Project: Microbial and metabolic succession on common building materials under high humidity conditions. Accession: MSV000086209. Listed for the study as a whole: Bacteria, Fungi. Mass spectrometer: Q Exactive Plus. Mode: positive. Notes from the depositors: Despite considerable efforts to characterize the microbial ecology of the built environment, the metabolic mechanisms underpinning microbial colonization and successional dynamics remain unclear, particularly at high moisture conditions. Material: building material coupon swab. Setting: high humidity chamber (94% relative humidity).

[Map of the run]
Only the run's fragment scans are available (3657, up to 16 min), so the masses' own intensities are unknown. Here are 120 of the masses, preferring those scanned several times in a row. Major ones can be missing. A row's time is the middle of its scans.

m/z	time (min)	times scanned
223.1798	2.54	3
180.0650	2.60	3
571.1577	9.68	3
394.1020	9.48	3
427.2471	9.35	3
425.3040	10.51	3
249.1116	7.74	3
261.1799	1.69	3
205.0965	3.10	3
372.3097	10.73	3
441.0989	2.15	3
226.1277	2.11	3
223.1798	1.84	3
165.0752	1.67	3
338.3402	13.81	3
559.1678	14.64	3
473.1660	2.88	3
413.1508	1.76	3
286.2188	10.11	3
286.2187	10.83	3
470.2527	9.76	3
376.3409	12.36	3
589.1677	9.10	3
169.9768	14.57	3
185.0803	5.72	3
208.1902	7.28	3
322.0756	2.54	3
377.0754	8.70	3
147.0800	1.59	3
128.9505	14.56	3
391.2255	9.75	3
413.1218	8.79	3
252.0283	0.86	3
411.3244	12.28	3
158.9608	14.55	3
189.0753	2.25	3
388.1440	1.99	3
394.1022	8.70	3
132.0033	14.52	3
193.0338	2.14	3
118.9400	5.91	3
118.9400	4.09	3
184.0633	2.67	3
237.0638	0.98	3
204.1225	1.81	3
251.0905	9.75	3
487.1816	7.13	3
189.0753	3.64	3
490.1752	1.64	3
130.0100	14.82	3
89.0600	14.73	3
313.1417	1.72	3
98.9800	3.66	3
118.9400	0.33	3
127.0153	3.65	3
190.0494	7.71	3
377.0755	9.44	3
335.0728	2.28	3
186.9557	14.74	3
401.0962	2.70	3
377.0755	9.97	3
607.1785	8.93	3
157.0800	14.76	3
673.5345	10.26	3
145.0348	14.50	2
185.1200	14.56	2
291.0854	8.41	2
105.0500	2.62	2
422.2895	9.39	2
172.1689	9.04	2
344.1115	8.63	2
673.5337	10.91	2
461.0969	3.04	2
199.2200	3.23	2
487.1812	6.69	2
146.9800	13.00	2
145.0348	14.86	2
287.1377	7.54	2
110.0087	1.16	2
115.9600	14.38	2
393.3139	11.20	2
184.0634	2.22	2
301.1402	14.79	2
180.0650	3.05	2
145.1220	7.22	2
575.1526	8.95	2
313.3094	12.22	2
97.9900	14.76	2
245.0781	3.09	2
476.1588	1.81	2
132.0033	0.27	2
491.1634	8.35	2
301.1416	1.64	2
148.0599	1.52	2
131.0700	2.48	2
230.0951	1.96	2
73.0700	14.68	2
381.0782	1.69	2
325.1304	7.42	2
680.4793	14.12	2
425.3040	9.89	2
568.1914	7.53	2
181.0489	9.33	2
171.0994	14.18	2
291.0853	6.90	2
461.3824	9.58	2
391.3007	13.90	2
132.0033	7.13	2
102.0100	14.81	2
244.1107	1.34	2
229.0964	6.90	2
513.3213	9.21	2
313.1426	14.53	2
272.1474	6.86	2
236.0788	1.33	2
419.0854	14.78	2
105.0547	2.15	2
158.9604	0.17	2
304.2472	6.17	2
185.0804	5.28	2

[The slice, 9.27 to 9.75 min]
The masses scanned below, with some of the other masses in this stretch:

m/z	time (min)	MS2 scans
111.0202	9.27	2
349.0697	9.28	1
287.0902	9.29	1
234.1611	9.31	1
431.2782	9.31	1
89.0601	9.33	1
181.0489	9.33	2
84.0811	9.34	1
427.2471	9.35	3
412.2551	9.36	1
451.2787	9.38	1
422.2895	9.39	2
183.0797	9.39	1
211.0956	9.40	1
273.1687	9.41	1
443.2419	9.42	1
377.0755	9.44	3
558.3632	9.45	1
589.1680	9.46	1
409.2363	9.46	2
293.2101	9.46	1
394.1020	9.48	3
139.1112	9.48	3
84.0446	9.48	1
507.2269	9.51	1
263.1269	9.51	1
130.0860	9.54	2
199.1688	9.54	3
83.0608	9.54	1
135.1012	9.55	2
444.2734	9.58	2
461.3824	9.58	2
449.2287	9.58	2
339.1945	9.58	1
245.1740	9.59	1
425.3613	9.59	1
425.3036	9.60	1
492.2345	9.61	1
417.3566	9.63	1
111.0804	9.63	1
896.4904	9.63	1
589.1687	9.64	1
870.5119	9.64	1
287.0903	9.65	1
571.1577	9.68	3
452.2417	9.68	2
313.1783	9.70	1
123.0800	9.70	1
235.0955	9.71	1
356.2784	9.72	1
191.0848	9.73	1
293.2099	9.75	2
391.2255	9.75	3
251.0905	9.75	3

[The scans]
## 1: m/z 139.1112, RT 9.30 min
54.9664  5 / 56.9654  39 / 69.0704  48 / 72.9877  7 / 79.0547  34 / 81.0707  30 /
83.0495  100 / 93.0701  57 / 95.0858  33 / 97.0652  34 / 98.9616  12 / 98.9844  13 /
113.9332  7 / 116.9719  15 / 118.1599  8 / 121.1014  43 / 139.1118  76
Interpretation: Ion formula C9H15O+; adduct and structure open. (p = 1.00).
Annotated peaks: 139.1118 = precursor; 121.1014 = C9H13+ loss of H2O; 97.0652 = C6H9O+ loss of C3H6; 95.0858 = C7H11+ loss of C2H4O; 93.0701 = C7H9+ loss of C2H6O; 83.0495 = C5H7O+ loss of C4H8; 81.0707 = C6H9+ loss of C3H6O; 79.0547 = C6H7+ loss of C3H8O; 69.0704 = C5H9+ loss of C4H6O
Structure candidates for C9H14O [M+H]+, most likely first: 2,4-Nonadienal, CCCCC=CC=CC=O (15%); Isophorone, CC1=CC(=O)CC(C)(C)C1 (10%); CC(C)C1C=CC(=O)CC1 (4%); none of these (71%)

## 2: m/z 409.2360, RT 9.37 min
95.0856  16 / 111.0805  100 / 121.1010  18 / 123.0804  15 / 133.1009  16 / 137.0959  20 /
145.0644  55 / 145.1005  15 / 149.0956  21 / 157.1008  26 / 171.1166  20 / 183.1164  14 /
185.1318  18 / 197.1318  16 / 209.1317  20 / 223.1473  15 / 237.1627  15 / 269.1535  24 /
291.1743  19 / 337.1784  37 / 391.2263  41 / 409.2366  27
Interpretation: Ion formula probably C26H33O4+. (p = 0.78).
Annotated peaks: 409.2366 = precursor; 391.2263 = C26H31O3+ loss of H2O; 337.1784 = C22H25O3+ loss of C4H8O; 291.1743 = C21H23O+; 269.1535 = C18H21O2+; 237.1627 = C18H21+; 223.1473 = C17H19+; 209.1317 = C16H17+; 197.1318 = C15H17+; 185.1318 = C14H17+; 183.1164 = C14H15+; 171.1166 = C13H15+; 157.1008 = C12H13+; 149.0956 = C10H13O+; 145.1005 = C11H13+; 145.0644 = C10H9O+; 137.0959 = C9H13O+; 133.1009 = C10H13+; 123.0804 = C8H11O+; 121.1010 = C9H13+; 111.0805 = C7H11O+; 95.0856 = C7H11+

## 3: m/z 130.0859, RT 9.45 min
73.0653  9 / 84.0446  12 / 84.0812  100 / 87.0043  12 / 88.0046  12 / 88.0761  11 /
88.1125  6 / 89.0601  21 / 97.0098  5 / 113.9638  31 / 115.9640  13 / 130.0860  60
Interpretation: C6H12NO2+; most likely C6H11NO2 as [M+H]+. No structure assigned. (p = 0.98).
Annotated peaks: 130.0860 = precursor; 89.0601 = C4H9O2+ loss of C2H3N; 88.0761 = C4H10NO+ loss of C2H2O; 84.0812 = C5H10N+ loss of CH2O2; 84.0446 = C4H6NO+ loss of C2H6O; 73.0653 = C4H9O+ loss of C2H3NO
Structure candidates for C6H11NO2 [M+H]+, most likely first: Pipecolic acid, O=C(O)C1CCCCN1 (19%); cycloleucine, NC1(C(=O)O)CCCC1 (7%); N-Methyl-L-proline, CN1CCCC1C(=O)O (4%); 2-iminohexanoic acid, CCCCC(=N)C(=O)O (4%); none of these (66%)

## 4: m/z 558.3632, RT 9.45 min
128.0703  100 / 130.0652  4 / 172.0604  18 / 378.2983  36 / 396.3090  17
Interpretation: C29H52NO9+; most likely C29H51NO9 as [M+H]+. No structure assigned. (p = 0.97). Class: Fatty Acyls.
Annotated peaks: 396.3090 = C23H42NO4+; 378.2983 = C23H40NO3+; 172.0604 = C7H10NO4+; 130.0652 = C9H8N+; 128.0703 = C6H10NO2+

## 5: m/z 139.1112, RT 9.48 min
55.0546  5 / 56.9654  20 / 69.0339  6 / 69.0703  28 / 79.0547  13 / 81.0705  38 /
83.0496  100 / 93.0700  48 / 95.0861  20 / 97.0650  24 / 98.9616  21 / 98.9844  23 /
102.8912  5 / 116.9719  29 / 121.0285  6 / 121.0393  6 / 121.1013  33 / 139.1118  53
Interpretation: Ion formula C9H15O+; adduct and structure open. (p = 1.00).
Annotated peaks: 139.1118 = precursor; 121.1013 = C9H13+ loss of H2O; 97.0650 = C6H9O+ loss of C3H6; 95.0861 = C7H11+ loss of C2H4O; 93.0700 = C7H9+ loss of C2H6O; 83.0496 = C5H7O+ loss of C4H8; 81.0705 = C6H9+ loss of C3H6O; 79.0547 = C6H7+ loss of C3H8O; 69.0703 = C5H9+ loss of C4H6O; 69.0339 = C4H5O+ loss of C5H10; 55.0546 = C4H7+ loss of C5H8O

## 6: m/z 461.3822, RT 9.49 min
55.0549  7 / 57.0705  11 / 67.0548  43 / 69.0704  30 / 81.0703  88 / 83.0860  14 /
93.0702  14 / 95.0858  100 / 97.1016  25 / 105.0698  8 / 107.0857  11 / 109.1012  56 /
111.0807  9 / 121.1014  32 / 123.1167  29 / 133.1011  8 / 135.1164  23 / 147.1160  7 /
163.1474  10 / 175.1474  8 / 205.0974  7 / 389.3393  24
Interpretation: C26H53O6+; most likely C26H52O6 as [M+H]+. No structure assigned. (p = 0.93).
Annotated peaks: 389.3393 = C26H45O2+; 175.1474 = C13H19+; 163.1474 = C12H19+; 147.1160 = C11H15+; 135.1164 = C10H15+; 133.1011 = C10H13+; 123.1167 = C9H15+; 121.1014 = C9H13+; 111.0807 = C7H11O+; 109.1012 = C8H13+; 107.0857 = C8H11+; 105.0698 = C8H9+; 97.1016 = C7H13+; 95.0858 = C7H11+; 93.0702 = C7H9+; 83.0860 = C6H11+; 81.0703 = C6H9+; 69.0704 = C5H9+; 67.0548 = C5H7+; 57.0705 = C4H9+; 55.0549 = C4H7+
Structure candidates for C26H52O6 [M+H]+, most likely first: CCCCCCCCCC(O)C(O)CCC(O)C(O)CCCCCCCCCCC(=O)O (in silico) (9%); 2,16,17,21-tetrahydroxyhexacosanoic acid, CCCCCC(O)CCCC(O)C(O)CCCCCCCCCCCCCC(O)C(=O)O (5%); none of these (86%)

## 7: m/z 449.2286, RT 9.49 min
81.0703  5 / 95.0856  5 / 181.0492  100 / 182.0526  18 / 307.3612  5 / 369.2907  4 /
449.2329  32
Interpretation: Ion formula C26H34NaO5+; adduct and structure open. Another ion of the same compound would help confirm this. (p = 0.97).
Annotated peaks: 449.2329 = precursor; 181.0492 = C9H9O4+; 95.0856 = C7H11+; 81.0703 = C6H9+

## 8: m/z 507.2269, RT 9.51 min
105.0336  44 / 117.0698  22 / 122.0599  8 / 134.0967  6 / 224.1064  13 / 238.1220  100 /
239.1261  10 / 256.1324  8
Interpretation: Putatively Asperphenamate (C32H30N2O4, [M+H]+): O=C(NC(COC(=O)C(Cc1ccccc1)NC(=O)c1ccccc1)Cc1ccccc1)c1ccccc1.
Annotated peaks: 256.1324 = C16H18NO2+; 238.1220 = C16H16NO+ (*CC(Cc1ccccc1)NC(=O)c1ccccc1); 224.1064 = C15H14NO+ (*C(Cc1ccccc1)NC(=O)c1ccccc1); 134.0967 = C9H12N+; 122.0599 = C7H8NO+ (*NC(=O)c1ccccc1); 117.0698 = C9H9+; 105.0336 = C7H5O+ benzoyl

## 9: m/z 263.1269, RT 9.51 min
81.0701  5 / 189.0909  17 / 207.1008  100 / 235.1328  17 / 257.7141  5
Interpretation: Ion formula C15H19O4+; adduct and structure open. (p = 1.00).
Annotated peaks: 235.1328 = C14H19O3+ loss of CO; 207.1008 = C12H15O3+ loss of C3H4O; 189.0909 = C12H13O2+ loss of C3H6O2; 81.0701 = C6H9+

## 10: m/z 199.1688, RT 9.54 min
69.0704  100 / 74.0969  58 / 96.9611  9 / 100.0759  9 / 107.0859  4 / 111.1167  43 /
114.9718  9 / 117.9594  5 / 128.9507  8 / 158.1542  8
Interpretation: C12H23O2+; most likely C12H22O2 as [M+H]+. No structure assigned. (p = 0.95).
Annotated peaks: 111.1167 = C8H15+ loss of C4H8O2; 107.0859 = C8H11+; 69.0704 = C5H9+

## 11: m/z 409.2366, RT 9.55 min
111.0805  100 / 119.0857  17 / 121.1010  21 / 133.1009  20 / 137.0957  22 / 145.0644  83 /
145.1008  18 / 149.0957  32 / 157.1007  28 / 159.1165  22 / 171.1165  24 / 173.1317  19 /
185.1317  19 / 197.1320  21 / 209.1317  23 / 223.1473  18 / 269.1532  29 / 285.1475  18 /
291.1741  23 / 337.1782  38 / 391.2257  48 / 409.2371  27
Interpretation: Ion formula probably C26H33O4+. (p = 0.78).
Annotated peaks: 409.2371 = precursor; 391.2257 = C26H31O3+ loss of H2O; 337.1782 = C22H25O3+ loss of C4H8O; 291.1741 = C21H23O+; 285.1475 = C18H21O3+; 269.1532 = C18H21O2+; 223.1473 = C17H19+; 209.1317 = C16H17+; 197.1320 = C15H17+; 185.1317 = C14H17+; 173.1317 = C13H17+; 171.1165 = C13H15+; 159.1165 = C12H15+; 157.1007 = C12H13+; 149.0957 = C10H13O+; 145.1008 = C11H13+; 145.0644 = C10H9O+; 137.0957 = C9H13O+; 133.1009 = C10H13+; 121.1010 = C9H13+; 119.0857 = C9H11+; 111.0805 = C7H11O+

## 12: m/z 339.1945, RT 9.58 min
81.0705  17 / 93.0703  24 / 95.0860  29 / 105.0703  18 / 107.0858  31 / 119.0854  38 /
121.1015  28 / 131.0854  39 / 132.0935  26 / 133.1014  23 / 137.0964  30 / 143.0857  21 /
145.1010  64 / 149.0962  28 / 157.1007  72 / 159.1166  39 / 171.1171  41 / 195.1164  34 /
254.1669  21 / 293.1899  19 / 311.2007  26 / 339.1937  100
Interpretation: Ion formula C22H27O3+; adduct and structure open. (p = 0.97).
Annotated peaks: 339.1937 = precursor; 311.2007 = C21H27O2+ loss of CO; 293.1899 = C21H25O+ loss of CH2O2; 254.1669 = C18H22O+•; 195.1164 = C15H15+; 171.1171 = C13H15+; 159.1166 = C12H15+; 157.1007 = C12H13+; 149.0962 = C10H13O+; 145.1010 = C11H13+; 143.0857 = C11H11+; 137.0964 = C9H13O+; 133.1014 = C10H13+; 132.0935 = C10H12+•; 131.0854 = C10H11+; 121.1015 = C9H13+; 119.0854 = C9H11+; 107.0858 = C8H11+; 105.0703 = C8H9+; 95.0860 = C7H11+; 93.0703 = C7H9+; 81.0705 = C6H9+

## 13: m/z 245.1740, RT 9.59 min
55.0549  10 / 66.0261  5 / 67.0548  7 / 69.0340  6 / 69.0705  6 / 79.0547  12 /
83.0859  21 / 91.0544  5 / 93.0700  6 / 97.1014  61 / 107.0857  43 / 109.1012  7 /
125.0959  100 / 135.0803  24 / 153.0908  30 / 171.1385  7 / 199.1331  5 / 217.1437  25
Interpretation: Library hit: Diethyl azelate; C13H24O4; [M+H]+; CCOC(=O)CCCCCCCC(=O)OCC. Stereochemistry is not determined.
Annotated peaks: 217.1437 = C11H21O4+ loss of C2H4; 199.1331 = C11H19O3+ loss of C2H6O; 171.1385 = C10H19O2+ (*CCCCCCCC(=O)OCC); 125.0959 = C8H13O+; 109.1012 = C8H13+; 107.0857 = C8H11+; 97.1014 = C7H13+; 93.0700 = C7H9+; 91.0544 = C7H7+; 83.0859 = C6H11+

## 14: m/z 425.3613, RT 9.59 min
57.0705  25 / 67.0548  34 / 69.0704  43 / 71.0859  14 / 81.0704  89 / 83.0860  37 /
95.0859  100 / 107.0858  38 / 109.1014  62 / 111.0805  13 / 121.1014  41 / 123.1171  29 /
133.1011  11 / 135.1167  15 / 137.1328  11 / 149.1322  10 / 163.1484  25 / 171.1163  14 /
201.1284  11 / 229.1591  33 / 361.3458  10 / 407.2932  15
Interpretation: Appears at about the same time as scan 6, and the two masses fit one molecule, C26H52O6, as [M+H]+ there and [M+H-2H2O]+ here. So this ion is probably C26H49O4+.
Annotated peaks: 171.1163 = C13H15+; 163.1484 = C12H19+; 149.1322 = C11H17+; 137.1328 = C10H17+; 135.1167 = C10H15+; 133.1011 = C10H13+; 123.1171 = C9H15+; 121.1014 = C9H13+; 111.0805 = C7H11O+; 109.1014 = C8H13+; 107.0858 = C8H11+; 95.0859 = C7H11+; 83.0860 = C6H11+; 81.0704 = C6H9+; 71.0859 = C5H11+; 69.0704 = C5H9+; 67.0548 = C5H7+; 57.0705 = C4H9+

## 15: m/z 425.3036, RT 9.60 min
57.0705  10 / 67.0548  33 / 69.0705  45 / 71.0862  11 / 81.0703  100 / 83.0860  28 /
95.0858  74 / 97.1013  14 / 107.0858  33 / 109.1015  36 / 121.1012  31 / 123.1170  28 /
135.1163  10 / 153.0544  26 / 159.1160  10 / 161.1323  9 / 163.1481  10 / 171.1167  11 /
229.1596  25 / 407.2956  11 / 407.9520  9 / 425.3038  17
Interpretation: Ion formula C28H41O3+; adduct and structure open. (p = 1.00).
Annotated peaks: 425.3038 = precursor; 407.2956 = C28H39O2+ loss of H2O; 229.1596 = C16H21O+; 171.1167 = C13H15+; 163.1481 = C12H19+; 161.1323 = C12H17+; 159.1160 = C12H15+; 153.0544 = C8H9O3+; 135.1163 = C10H15+; 123.1170 = C9H15+; 121.1012 = C9H13+; 109.1015 = C8H13+; 107.0858 = C8H11+; 97.1013 = C7H13+; 95.0858 = C7H11+; 83.0860 = C6H11+; 81.0703 = C6H9+; 71.0862 = C5H11+; 69.0705 = C5H9+; 67.0548 = C5H7+; 57.0705 = C4H9+

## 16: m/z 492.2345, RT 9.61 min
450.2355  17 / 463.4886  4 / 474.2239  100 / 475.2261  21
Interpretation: C27H35NNaO6+; most likely C27H35NO6 as [M+Na]+. No structure assigned. Another ion of the same compound would help confirm this. (p = 0.75).
Annotated peaks: 474.2239 = C27H33NNaO5+ loss of H2O; 450.2355 = C26H35NaO5+•

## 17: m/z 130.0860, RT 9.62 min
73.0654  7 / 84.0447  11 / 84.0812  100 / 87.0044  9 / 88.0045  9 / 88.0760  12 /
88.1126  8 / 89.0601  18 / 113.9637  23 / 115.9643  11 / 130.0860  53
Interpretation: C6H12NO2+; most likely C6H11NO2 as [M+H]+. No structure assigned. (p = 0.98).
Annotated peaks: 130.0860 = precursor; 89.0601 = C4H9O2+ loss of C2H3N; 88.0760 = C4H10NO+ loss of C2H2O; 84.0812 = C5H10N+ loss of CH2O2; 84.0447 = C4H6NO+ loss of C2H6O; 73.0654 = C4H9O+ loss of C2H3NO
Structure candidates for C6H11NO2 [M+H]+, most likely first: Pipecolic acid, O=C(O)C1CCCCN1 (19%); cycloleucine, NC1(C(=O)O)CCCC1 (7%); N-Methyl-L-proline, CN1CCCC1C(=O)O (4%); 2-iminohexanoic acid, CCCCC(=N)C(=O)O (4%); none of these (66%)

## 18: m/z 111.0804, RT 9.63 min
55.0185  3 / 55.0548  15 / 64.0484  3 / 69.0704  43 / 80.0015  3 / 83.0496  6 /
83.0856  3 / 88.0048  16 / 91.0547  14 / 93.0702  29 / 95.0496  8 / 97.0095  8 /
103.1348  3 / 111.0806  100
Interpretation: C7H11O+; most likely C7H10O as [M+H]+. No structure assigned. (p = 0.75).
Annotated peaks: 111.0806 = precursor; 95.0496 = C6H7O+ loss of CH4; 93.0702 = C7H9+ loss of H2O; 83.0856 = C6H11+ loss of CO; 83.0496 = C5H7O+ loss of C2H4; 69.0704 = C5H9+ loss of C2H2O; 55.0548 = C4H7+ loss of C3H4O; 55.0185 = C3H3O+ loss of C4H8

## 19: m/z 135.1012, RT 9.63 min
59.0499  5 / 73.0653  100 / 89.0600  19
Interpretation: Ion formula C6H15O3+; adduct and structure open. (p = 1.00).
Annotated peaks: 89.0600 = C4H9O2+ loss of C2H6O; 73.0653 = C4H9O+ loss of C2H6O2; 59.0499 = C3H7O+ loss of C3H8O2

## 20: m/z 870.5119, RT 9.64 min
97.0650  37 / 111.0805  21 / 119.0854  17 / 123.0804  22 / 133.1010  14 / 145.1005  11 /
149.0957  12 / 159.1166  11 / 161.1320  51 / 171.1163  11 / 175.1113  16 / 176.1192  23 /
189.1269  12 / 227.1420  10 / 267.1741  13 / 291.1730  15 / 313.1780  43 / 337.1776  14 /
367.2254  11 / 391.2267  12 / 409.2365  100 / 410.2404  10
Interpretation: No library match. No confident formula. Small ions: 171.1163 C13H15+, 161.1320 C12H17+, 159.1166 C12H15+, 145.1005 C11H13+, 133.1010 C10H13+, 123.0804 C8H11O+, 119.0854 C9H11+, 111.0805 C7H11O+, 97.0650 C6H9O+.

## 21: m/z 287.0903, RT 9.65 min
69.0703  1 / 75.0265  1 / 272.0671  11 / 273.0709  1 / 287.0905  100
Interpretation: C16H15O5+; most likely C16H14O5 as [M+H]+. No structure assigned. (p = 0.99).
Annotated peaks: 287.0905 = precursor; 272.0671 = C15H12O5+•; 69.0703 = C5H9+

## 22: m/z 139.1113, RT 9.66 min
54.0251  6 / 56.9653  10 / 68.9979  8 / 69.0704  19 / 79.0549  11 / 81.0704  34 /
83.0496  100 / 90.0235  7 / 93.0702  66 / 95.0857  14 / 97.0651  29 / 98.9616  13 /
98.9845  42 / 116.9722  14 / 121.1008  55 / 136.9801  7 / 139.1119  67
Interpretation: Ion formula C9H15O+; adduct and structure open. (p = 1.00).
Annotated peaks: 139.1119 = precursor; 121.1008 = C9H13+ loss of H2O; 97.0651 = C6H9O+ loss of C3H6; 95.0857 = C7H11+ loss of C2H4O; 93.0702 = C7H9+ loss of C2H6O; 83.0496 = C5H7O+ loss of C4H8; 81.0704 = C6H9+ loss of C3H6O; 79.0549 = C6H7+ loss of C3H8O; 69.0704 = C5H9+ loss of C4H6O
Structure candidates for C9H14O [M+H]+, most likely first: 2,4-Nonadienal, CCCCC=CC=CC=O (15%); Isophorone, CC1=CC(=O)CC(C)(C)C1 (10%); CC(C)C1C=CC(=O)CC1 (4%); none of these (71%)

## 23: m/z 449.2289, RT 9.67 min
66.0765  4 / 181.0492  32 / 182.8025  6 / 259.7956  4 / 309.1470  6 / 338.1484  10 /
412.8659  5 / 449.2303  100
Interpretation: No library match. Tentative formulas, best first: C21H38O8P+ 0.11.

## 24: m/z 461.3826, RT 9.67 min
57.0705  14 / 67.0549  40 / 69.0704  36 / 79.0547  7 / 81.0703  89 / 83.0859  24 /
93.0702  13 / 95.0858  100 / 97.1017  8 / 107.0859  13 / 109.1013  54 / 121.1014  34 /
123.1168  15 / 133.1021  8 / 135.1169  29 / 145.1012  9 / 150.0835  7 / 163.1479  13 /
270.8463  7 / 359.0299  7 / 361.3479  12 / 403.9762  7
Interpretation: C26H53O6+; most likely C26H52O6 as [M+H]+. No structure assigned. (p = 0.92).
Annotated peaks: 361.3479 = C25H45O+; 163.1479 = C12H19+; 145.1012 = C11H13+; 135.1169 = C10H15+; 133.1021 = C10H13+; 123.1168 = C9H15+; 121.1014 = C9H13+; 109.1013 = C8H13+; 107.0859 = C8H11+; 97.1017 = C7H13+; 95.0858 = C7H11+; 93.0702 = C7H9+; 83.0859 = C6H11+; 81.0703 = C6H9+; 79.0547 = C6H7+; 69.0704 = C5H9+; 67.0549 = C5H7+; 57.0705 = C4H9+
Structure candidates for C26H52O6 [M+H]+, most likely first: CCCCCCCCCC(O)C(O)CCC(O)C(O)CCCCCCCCCCC(=O)O (in silico) (9%); 2,16,17,21-tetrahydroxyhexacosanoic acid, CCCCCC(O)CCCC(O)C(O)CCCCCCCCCCCCCC(O)C(=O)O (5%); none of these (86%)

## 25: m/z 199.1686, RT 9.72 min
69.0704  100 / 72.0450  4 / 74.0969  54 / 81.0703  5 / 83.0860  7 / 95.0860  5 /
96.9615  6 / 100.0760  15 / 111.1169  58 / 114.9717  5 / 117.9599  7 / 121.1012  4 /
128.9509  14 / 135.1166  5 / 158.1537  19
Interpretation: C12H23O2+; most likely C12H22O2 as [M+H]+. No structure assigned. (p = 0.95).
Annotated peaks: 135.1166 = C10H15+; 121.1012 = C9H13+; 111.1169 = C8H15+ loss of C4H8O2; 95.0860 = C7H11+; 83.0860 = C6H11+; 81.0703 = C6H9+; 69.0704 = C5H9+

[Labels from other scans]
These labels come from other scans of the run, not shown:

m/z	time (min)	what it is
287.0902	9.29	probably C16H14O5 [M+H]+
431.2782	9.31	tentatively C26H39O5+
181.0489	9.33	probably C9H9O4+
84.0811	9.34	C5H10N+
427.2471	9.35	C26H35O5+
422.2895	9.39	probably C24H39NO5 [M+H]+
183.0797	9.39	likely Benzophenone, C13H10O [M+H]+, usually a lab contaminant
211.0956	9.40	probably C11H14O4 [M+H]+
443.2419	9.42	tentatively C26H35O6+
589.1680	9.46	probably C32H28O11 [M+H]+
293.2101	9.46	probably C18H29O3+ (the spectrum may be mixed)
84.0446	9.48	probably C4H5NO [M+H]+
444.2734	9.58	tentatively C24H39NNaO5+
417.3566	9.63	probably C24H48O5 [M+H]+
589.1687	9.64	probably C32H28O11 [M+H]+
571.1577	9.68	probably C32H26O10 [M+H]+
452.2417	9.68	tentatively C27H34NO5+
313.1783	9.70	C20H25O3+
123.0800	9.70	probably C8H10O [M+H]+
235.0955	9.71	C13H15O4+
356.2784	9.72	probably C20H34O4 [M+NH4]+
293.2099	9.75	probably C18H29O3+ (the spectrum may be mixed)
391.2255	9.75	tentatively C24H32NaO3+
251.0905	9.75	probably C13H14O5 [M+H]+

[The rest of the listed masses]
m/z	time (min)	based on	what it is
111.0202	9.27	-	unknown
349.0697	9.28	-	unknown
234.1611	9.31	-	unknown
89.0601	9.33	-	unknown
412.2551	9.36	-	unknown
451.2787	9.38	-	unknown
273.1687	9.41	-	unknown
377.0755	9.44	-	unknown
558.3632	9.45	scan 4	probably C29H51NO9 [M+H]+
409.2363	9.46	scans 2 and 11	tentatively C26H33O4+
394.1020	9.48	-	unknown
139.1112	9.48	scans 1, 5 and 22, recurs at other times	C9H15O+ (perhaps background, or a peak's tail)
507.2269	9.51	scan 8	putatively Asperphenamate, C32H30N2O4 [M+H]+
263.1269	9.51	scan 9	C15H19O4+
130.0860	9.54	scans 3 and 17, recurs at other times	probably C6H11NO2 [M+H]+ (perhaps background, or a peak's tail)
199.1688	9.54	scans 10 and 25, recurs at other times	probably C12H22O2 [M+H]+ (perhaps background, or a peak's tail)
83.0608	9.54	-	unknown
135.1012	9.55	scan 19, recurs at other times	C6H15O3+ (perhaps background, or a peak's tail)
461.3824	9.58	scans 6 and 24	probably C26H52O6 [M+H]+
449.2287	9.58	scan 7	probably C26H34NaO5+
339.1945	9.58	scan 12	C22H27O3+
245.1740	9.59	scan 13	putatively Diethyl azelate, C13H24O4 [M+H]+, usually a lab contaminant
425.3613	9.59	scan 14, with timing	probably [M+H-2H2O]+ of the molecule that gives 461.3824 (C26H52O6)
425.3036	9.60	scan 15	C28H41O3+
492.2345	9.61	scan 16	probably C27H35NO6 [M+Na]+
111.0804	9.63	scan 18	probably C7H10O [M+H]+
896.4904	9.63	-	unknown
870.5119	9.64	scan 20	unknown
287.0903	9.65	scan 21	probably C16H14O5 [M+H]+
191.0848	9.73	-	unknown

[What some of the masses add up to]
- At 9.58 min, 2 masses probably come from one molecule, C26H52O6: 461.3824 [M+H]+ and 425.3613 [M+H-2H2O]+.